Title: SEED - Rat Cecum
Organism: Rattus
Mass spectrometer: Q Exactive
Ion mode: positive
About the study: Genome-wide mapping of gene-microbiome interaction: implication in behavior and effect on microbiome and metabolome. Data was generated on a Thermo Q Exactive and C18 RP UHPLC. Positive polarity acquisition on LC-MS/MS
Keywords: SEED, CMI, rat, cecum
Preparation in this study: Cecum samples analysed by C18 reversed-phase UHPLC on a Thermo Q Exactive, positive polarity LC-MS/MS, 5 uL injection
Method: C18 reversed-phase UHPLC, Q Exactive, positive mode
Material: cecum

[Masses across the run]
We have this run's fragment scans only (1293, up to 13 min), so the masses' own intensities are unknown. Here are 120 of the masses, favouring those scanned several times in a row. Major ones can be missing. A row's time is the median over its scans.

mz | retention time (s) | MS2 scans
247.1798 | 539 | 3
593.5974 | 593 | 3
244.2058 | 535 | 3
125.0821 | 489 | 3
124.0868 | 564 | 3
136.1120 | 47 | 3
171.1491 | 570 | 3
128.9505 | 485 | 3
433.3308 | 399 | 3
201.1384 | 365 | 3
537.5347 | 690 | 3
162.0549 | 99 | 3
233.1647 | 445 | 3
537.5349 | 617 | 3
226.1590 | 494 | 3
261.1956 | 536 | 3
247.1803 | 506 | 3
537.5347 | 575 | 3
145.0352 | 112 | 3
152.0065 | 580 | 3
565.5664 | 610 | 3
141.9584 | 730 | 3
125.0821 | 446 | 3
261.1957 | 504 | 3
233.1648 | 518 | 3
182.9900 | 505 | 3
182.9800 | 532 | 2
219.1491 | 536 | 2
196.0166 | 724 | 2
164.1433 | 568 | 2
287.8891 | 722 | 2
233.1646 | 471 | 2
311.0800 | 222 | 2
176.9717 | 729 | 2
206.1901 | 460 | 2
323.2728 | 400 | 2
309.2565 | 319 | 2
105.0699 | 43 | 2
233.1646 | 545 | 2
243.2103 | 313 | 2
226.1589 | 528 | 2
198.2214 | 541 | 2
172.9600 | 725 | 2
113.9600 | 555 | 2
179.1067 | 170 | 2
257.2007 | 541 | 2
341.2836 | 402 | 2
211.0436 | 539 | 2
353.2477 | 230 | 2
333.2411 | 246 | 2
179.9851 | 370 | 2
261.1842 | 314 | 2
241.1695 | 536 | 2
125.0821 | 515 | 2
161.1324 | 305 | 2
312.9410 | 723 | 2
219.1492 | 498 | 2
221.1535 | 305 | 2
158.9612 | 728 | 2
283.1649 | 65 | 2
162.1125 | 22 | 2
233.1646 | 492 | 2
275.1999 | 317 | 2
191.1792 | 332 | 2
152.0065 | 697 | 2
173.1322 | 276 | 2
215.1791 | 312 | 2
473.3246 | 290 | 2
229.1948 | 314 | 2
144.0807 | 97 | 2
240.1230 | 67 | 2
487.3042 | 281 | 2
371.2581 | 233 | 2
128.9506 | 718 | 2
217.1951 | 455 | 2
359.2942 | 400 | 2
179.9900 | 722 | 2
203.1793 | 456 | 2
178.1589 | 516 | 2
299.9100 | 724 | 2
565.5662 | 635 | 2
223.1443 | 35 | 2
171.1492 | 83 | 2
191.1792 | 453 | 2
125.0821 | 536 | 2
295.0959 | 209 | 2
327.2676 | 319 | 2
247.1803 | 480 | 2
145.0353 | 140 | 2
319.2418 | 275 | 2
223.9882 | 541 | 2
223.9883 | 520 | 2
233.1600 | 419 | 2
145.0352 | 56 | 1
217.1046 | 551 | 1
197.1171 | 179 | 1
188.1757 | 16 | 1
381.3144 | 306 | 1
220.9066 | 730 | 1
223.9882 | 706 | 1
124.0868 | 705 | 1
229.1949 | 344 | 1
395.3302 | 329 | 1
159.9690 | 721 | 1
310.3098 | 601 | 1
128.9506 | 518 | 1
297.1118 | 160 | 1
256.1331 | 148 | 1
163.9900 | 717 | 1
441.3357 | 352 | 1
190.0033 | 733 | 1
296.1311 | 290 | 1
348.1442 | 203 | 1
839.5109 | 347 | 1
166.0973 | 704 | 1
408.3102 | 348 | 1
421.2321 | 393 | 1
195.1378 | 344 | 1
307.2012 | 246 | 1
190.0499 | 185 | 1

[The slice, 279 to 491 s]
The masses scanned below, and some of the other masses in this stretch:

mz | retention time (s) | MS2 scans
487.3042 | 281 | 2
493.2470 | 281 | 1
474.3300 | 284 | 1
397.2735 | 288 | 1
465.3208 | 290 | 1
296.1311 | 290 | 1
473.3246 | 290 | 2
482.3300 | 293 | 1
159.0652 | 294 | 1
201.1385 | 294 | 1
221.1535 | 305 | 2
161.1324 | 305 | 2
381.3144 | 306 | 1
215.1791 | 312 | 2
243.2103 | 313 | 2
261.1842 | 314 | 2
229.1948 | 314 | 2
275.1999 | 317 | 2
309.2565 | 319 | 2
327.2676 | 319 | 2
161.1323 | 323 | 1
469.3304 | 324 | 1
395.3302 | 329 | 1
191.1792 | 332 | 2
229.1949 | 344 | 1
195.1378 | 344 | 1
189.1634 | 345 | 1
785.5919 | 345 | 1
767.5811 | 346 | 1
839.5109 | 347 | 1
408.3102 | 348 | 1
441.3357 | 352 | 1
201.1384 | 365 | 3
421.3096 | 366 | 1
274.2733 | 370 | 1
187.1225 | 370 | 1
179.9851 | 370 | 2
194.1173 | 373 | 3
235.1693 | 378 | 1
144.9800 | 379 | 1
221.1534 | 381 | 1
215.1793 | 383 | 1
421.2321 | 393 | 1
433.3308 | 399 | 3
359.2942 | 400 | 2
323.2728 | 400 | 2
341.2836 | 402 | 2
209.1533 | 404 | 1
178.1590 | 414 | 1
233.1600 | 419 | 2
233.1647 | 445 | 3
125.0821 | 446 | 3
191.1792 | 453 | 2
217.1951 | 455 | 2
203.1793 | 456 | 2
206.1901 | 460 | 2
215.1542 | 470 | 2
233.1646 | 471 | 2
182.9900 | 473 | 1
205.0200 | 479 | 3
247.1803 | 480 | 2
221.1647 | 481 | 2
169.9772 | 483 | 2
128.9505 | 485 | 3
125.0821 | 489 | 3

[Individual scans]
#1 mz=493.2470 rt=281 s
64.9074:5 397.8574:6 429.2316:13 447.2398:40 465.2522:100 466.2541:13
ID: Neutral losses: CO to 465.2522, CH2O2 + H2O to 429.2316.

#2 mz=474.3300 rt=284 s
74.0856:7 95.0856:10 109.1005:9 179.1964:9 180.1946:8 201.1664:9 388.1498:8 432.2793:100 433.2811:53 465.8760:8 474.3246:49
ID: Ion formula probably C29H45O5+. What was isolated is the M+1 isotope of that ion.

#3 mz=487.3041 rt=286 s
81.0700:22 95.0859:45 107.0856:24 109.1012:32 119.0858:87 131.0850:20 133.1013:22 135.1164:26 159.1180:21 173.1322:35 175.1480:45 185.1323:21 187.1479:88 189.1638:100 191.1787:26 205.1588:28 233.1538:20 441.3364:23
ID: Ion formula probably C27H44NaO6+. Another ion of the same compound would help confirm this. (p = 0.71).
Peak assignments:
  233.1538 C15H21O2+
  205.1588 C14H21O+
  191.1787 C14H23+
  189.1638 C14H21+
  187.1479 C14H19+
  185.1323 C14H17+
  175.1480 C13H19+
  173.1322 C13H17+
  135.1164 C10H15+
  133.1013 C10H13+
  131.0850 C10H11+
  119.0858 C9H11+
  109.1012 C8H13+
  107.0856 C8H11+
  95.0859 C7H11+
  81.0700 C6H9+

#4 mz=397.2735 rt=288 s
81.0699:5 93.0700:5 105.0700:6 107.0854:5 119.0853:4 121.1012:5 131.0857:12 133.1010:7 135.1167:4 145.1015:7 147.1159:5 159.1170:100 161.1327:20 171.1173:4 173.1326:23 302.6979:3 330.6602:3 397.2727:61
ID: Ion formula probably C26H37O3+. (p = 0.58).
Peak assignments:
  397.2727 C26H37O3+ precursor
  173.1326 C13H17+
  161.1327 C12H17+
  159.1170 C12H15+
  147.1159 C11H15+
  145.1015 C11H13+
  133.1010 C10H13+
  131.0857 C10H11+
  121.1012 C9H13+
  119.0853 C9H11+
  107.0854 C8H11+
  105.0700 C8H9+
  93.0700 C7H9+
  81.0699 C6H9+

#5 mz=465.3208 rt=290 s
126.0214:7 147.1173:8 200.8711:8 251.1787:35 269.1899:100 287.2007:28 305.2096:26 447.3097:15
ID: Likely formula C27H44O6 ([M+H]+, ion C27H45O6+).

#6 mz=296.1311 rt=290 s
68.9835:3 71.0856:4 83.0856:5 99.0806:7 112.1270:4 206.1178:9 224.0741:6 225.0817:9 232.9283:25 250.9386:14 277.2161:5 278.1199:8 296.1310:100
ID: Neutral losses: H2O to 278.1199. Small ions: 99.0806 C6H11O+, 83.0856 C6H11+, 71.0856 C5H11+.

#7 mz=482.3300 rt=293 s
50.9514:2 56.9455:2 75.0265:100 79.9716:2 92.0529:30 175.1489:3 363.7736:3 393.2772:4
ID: Tentatively CSCCNC(=O)CCC(C)C1CCC2C3C(O)C(O)C4CC(O)CCC4(C)C3CCC12C or a related isomer (C27H47NO4S, [M+H]+). (p = 0.51). Likely class: Steroids and steroid derivatives. This scan alone may not settle the call.
Possible structures for C27H47NO4S [M+H]+ (probability):
  CSCCNC(=O)CCC(C)C1CCC2C3C(O)C(O)C4CC(O)CCC4(C)C3CCC12C, p=0.37
  CSCCNC(=O)CCC(C)C1CCC2C3C(O)CC4CC(O)CCC4(C)C3CC(O)C12C, p=0.21
  not listed, p=0.42
Peak assignments:
  92.0529 C3H10NS+
  75.0265 C3H7S+

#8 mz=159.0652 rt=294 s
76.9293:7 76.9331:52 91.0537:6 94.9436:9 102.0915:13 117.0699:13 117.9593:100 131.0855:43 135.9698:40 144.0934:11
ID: Reads as inorganic or metal-containing ion. (p = 0.80)

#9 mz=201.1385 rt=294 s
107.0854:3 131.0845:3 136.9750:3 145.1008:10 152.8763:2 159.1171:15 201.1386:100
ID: Likely formula C13H16N2 ([M+H]+, ion C13H17N2+). (p = 0.86).
Peak assignments:
  201.1386 C13H17N2+ precursor
  159.1171 C12H15+ (loss of CH2N2)
  145.1008 C11H13+ (loss of C2H4N2)
  131.0845 C10H11+ (loss of C3H6N2)
  107.0854 C8H11+ (loss of C5H6N2)

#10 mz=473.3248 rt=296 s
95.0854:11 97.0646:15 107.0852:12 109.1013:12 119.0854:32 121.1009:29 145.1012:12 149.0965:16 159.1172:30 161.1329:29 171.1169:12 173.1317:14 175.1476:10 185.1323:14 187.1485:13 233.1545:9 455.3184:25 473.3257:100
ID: Likely formula C29H44O5 ([M+H]+, ion C29H45O5+). This scan alone may not settle the call. (p = 0.84).
Peak assignments:
  473.3257 C29H45O5+ precursor
  187.1485 C14H19+
  185.1323 C14H17+
  175.1476 C13H19+
  173.1317 C13H17+
  171.1169 C13H15+
  161.1329 C12H17+
  159.1172 C12H15+
  149.0965 C10H13O+
  145.1012 C11H13+
  121.1009 C9H13+
  119.0854 C9H11+
  109.1013 C8H13+
  107.0852 C8H11+
  97.0646 C6H9O+
  95.0854 C7H11+

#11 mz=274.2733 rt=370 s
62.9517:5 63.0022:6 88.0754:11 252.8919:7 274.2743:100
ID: Composition C16H36NO2+; not identified further.

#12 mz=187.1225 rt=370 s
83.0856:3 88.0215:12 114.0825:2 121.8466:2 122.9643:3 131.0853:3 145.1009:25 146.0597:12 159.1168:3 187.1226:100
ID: Likely formula C12H14N2 ([M+H]+, ion C12H15N2+). This scan alone may not settle the call. (p = 0.75).
Peak assignments:
  187.1226 C12H15N2+ precursor
  145.1009 C11H13+ (loss of CH2N2)
  131.0853 C10H11+ (loss of C2H4N2)
  83.0856 C6H11+ (loss of C6H4N2)

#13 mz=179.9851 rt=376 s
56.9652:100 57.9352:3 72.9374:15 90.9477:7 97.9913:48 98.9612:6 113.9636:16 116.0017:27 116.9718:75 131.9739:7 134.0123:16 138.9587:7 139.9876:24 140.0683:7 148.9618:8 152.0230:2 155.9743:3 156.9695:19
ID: Reads as inorganic or metal-containing ion. (p = 0.80)

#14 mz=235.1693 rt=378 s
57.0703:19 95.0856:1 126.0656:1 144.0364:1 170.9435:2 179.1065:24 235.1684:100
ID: Likely 3,5-Ditert-butyl-4-hydroxybenzaldehyde, CC(C)(C)c1cc(C=O)cc(C(C)(C)C)c1O (C15H22O2, [M+H]+). (p = 0.88).
Possible structures for C15H22O2 [M+H]+ (probability):
  3,5-Ditert-butyl-4-hydroxybenzaldehyde, CC(C)(C)c1cc(C=O)cc(C(C)(C)C)c1O, p=0.88
  3,5-Di-tert-butylsalicylaldehyde, CC(C)(C)c1cc(C=O)c(O)c(C(C)(C)C)c1, p=0.06
  not listed, p=0.06
Peak assignments:
  235.1684 C15H23O2+ precursor
  179.1065 C11H15O2+ (*c1cc(C=O)cc(C(C)(C)C)c1O)
  95.0856 C7H11+ (loss of C8H12O2)
  57.0703 C4H9+ (*C(C)(C)C)

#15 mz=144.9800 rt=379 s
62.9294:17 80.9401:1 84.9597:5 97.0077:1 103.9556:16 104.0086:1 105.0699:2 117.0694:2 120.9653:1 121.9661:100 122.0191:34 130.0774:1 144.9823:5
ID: Reads as inorganic or metal-containing ion. (p = 0.80)

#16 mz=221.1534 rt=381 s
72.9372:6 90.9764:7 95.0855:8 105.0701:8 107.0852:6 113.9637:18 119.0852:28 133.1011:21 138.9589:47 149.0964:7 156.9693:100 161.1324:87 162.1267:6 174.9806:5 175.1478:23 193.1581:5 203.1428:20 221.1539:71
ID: Likely formula C14H20O2 ([M+H]+, ion C14H21O2+). (p = 0.88).
Peak assignments:
  221.1539 C14H21O2+ precursor
  203.1428 C14H19O+ (loss of H2O)
  193.1581 C13H21O+ (loss of CO)
  175.1478 C13H19+ (loss of CH2O2)
  161.1324 C12H17+ (loss of C2H4O2)
  149.0964 C10H13O+ (loss of C4H8O)
  133.1011 C10H13+ (loss of C4H8O2)
  119.0852 C9H11+ (loss of C5H10O2)
  107.0852 C8H11+ (loss of C6H10O2)
  105.0701 C8H9+ (loss of C6H12O2)
  95.0855 C7H11+ (loss of C7H10O2)

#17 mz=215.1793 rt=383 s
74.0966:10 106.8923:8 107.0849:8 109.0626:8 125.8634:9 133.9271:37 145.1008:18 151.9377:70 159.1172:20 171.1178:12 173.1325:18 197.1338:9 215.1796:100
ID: Composition C16H23+; not identified further. This scan alone may not settle the call.

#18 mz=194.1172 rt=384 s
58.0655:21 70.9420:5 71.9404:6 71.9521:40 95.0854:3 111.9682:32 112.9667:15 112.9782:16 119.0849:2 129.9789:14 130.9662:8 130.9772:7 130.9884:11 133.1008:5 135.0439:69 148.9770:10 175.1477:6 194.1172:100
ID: Likely formula C11H16NO2 ([M]+, ion C11H16NO2+).

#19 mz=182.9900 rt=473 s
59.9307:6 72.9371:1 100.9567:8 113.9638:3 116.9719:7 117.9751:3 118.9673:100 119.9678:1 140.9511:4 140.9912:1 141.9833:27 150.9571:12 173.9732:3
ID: Reads as inorganic or metal-containing ion. (p = 0.80)

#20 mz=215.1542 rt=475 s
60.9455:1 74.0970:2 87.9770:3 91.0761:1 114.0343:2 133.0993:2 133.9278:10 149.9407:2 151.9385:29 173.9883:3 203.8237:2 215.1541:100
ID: Reads as inorganic or metal-containing ion. (p = 0.80)

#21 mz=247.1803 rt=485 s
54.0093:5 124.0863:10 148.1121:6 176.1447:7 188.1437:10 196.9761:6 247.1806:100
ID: Ion formula probably C15H23N2O+. This scan alone may not settle the call.

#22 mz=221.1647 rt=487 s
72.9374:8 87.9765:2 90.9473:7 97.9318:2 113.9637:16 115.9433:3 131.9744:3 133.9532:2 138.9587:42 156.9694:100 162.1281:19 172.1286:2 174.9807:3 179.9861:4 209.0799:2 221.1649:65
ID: Reads as inorganic or metal-containing ion. (p = 0.80)

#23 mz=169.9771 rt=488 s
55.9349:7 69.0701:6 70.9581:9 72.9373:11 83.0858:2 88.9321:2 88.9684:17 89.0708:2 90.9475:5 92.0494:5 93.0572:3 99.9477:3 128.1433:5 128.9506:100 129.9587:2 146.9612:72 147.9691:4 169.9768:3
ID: Reads as inorganic or metal-containing ion. (p = 0.80)

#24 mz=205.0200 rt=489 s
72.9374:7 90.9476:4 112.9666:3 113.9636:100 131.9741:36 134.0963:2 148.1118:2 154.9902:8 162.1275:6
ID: Reads as inorganic or metal-containing ion. (p = 0.80)

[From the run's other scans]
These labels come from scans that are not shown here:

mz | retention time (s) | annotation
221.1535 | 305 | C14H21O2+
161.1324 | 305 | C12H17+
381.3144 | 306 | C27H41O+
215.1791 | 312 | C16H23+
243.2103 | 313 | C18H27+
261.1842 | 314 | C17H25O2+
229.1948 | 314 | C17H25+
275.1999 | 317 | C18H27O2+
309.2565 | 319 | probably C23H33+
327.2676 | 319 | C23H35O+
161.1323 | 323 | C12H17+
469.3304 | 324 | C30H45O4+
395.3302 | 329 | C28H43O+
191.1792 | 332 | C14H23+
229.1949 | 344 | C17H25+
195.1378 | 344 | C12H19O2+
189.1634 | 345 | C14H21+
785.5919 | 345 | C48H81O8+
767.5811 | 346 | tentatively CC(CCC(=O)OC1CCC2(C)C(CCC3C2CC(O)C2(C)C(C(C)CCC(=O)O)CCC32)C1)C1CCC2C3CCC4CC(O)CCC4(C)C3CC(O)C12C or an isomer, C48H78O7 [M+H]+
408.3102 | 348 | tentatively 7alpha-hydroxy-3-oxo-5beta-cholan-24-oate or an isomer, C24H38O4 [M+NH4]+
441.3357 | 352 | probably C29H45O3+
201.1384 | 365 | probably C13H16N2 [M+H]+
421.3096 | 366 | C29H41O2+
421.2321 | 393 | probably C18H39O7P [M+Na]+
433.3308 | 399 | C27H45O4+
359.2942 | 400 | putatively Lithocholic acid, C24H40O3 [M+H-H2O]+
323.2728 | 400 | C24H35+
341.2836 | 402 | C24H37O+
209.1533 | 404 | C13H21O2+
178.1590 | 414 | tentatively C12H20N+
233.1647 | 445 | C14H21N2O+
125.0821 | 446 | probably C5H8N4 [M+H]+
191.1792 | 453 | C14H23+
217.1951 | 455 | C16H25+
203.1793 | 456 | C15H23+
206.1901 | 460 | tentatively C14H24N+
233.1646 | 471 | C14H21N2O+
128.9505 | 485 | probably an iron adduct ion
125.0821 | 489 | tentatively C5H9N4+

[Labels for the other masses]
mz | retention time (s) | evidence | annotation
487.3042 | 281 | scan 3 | tentatively C27H44NaO6+
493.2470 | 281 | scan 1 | unlabelled
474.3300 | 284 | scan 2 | perhaps an isotope peak of C29H45O5+
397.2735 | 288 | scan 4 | tentatively C26H37O3+
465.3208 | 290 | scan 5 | probably C27H44O6 [M+H]+
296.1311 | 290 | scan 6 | unlabelled
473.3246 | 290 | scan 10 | probably C29H44O5 [M+H]+
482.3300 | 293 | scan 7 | tentatively CSCCNC(=O)CCC(C)C1CCC2C3C(O)C(O)C4CC(O)CCC4(C)C3CCC12C or an isomer, C27H47NO4S [M+H]+
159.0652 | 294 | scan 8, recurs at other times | probably an inorganic or metal-containing ion (perhaps background, or a peak's tail)
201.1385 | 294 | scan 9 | probably C13H16N2 [M+H]+
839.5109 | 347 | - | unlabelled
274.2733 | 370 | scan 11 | probably C16H36NO2+
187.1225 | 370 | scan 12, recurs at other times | probably C12H14N2 [M+H]+ (perhaps background, or a peak's tail)
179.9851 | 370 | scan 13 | probably an inorganic or metal-containing ion
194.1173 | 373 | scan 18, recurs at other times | probably C11H16NO2 [M]+ (perhaps background, or a peak's tail)
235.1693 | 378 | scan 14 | likely 3,5-Ditert-butyl-4-hydroxybenzaldehyde, C15H22O2 [M+H]+, usually a lab contaminant
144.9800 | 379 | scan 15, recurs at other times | probably an inorganic or metal-containing ion (perhaps background, or a peak's tail)
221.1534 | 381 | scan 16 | probably C14H20O2 [M+H]+
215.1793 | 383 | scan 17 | probably C16H23+
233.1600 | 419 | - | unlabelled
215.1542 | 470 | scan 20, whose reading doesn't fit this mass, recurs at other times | unlabelled (perhaps background, or a peak's tail)
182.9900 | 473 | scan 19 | probably an inorganic or metal-containing ion
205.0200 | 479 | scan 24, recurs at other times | probably an inorganic or metal-containing ion (perhaps background, or a peak's tail)
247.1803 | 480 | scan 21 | tentatively C15H23N2O+
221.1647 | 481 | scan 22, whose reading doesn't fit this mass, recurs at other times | unlabelled (perhaps background, or a peak's tail)
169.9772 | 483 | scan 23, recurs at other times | probably an inorganic or metal-containing ion (perhaps background, or a peak's tail)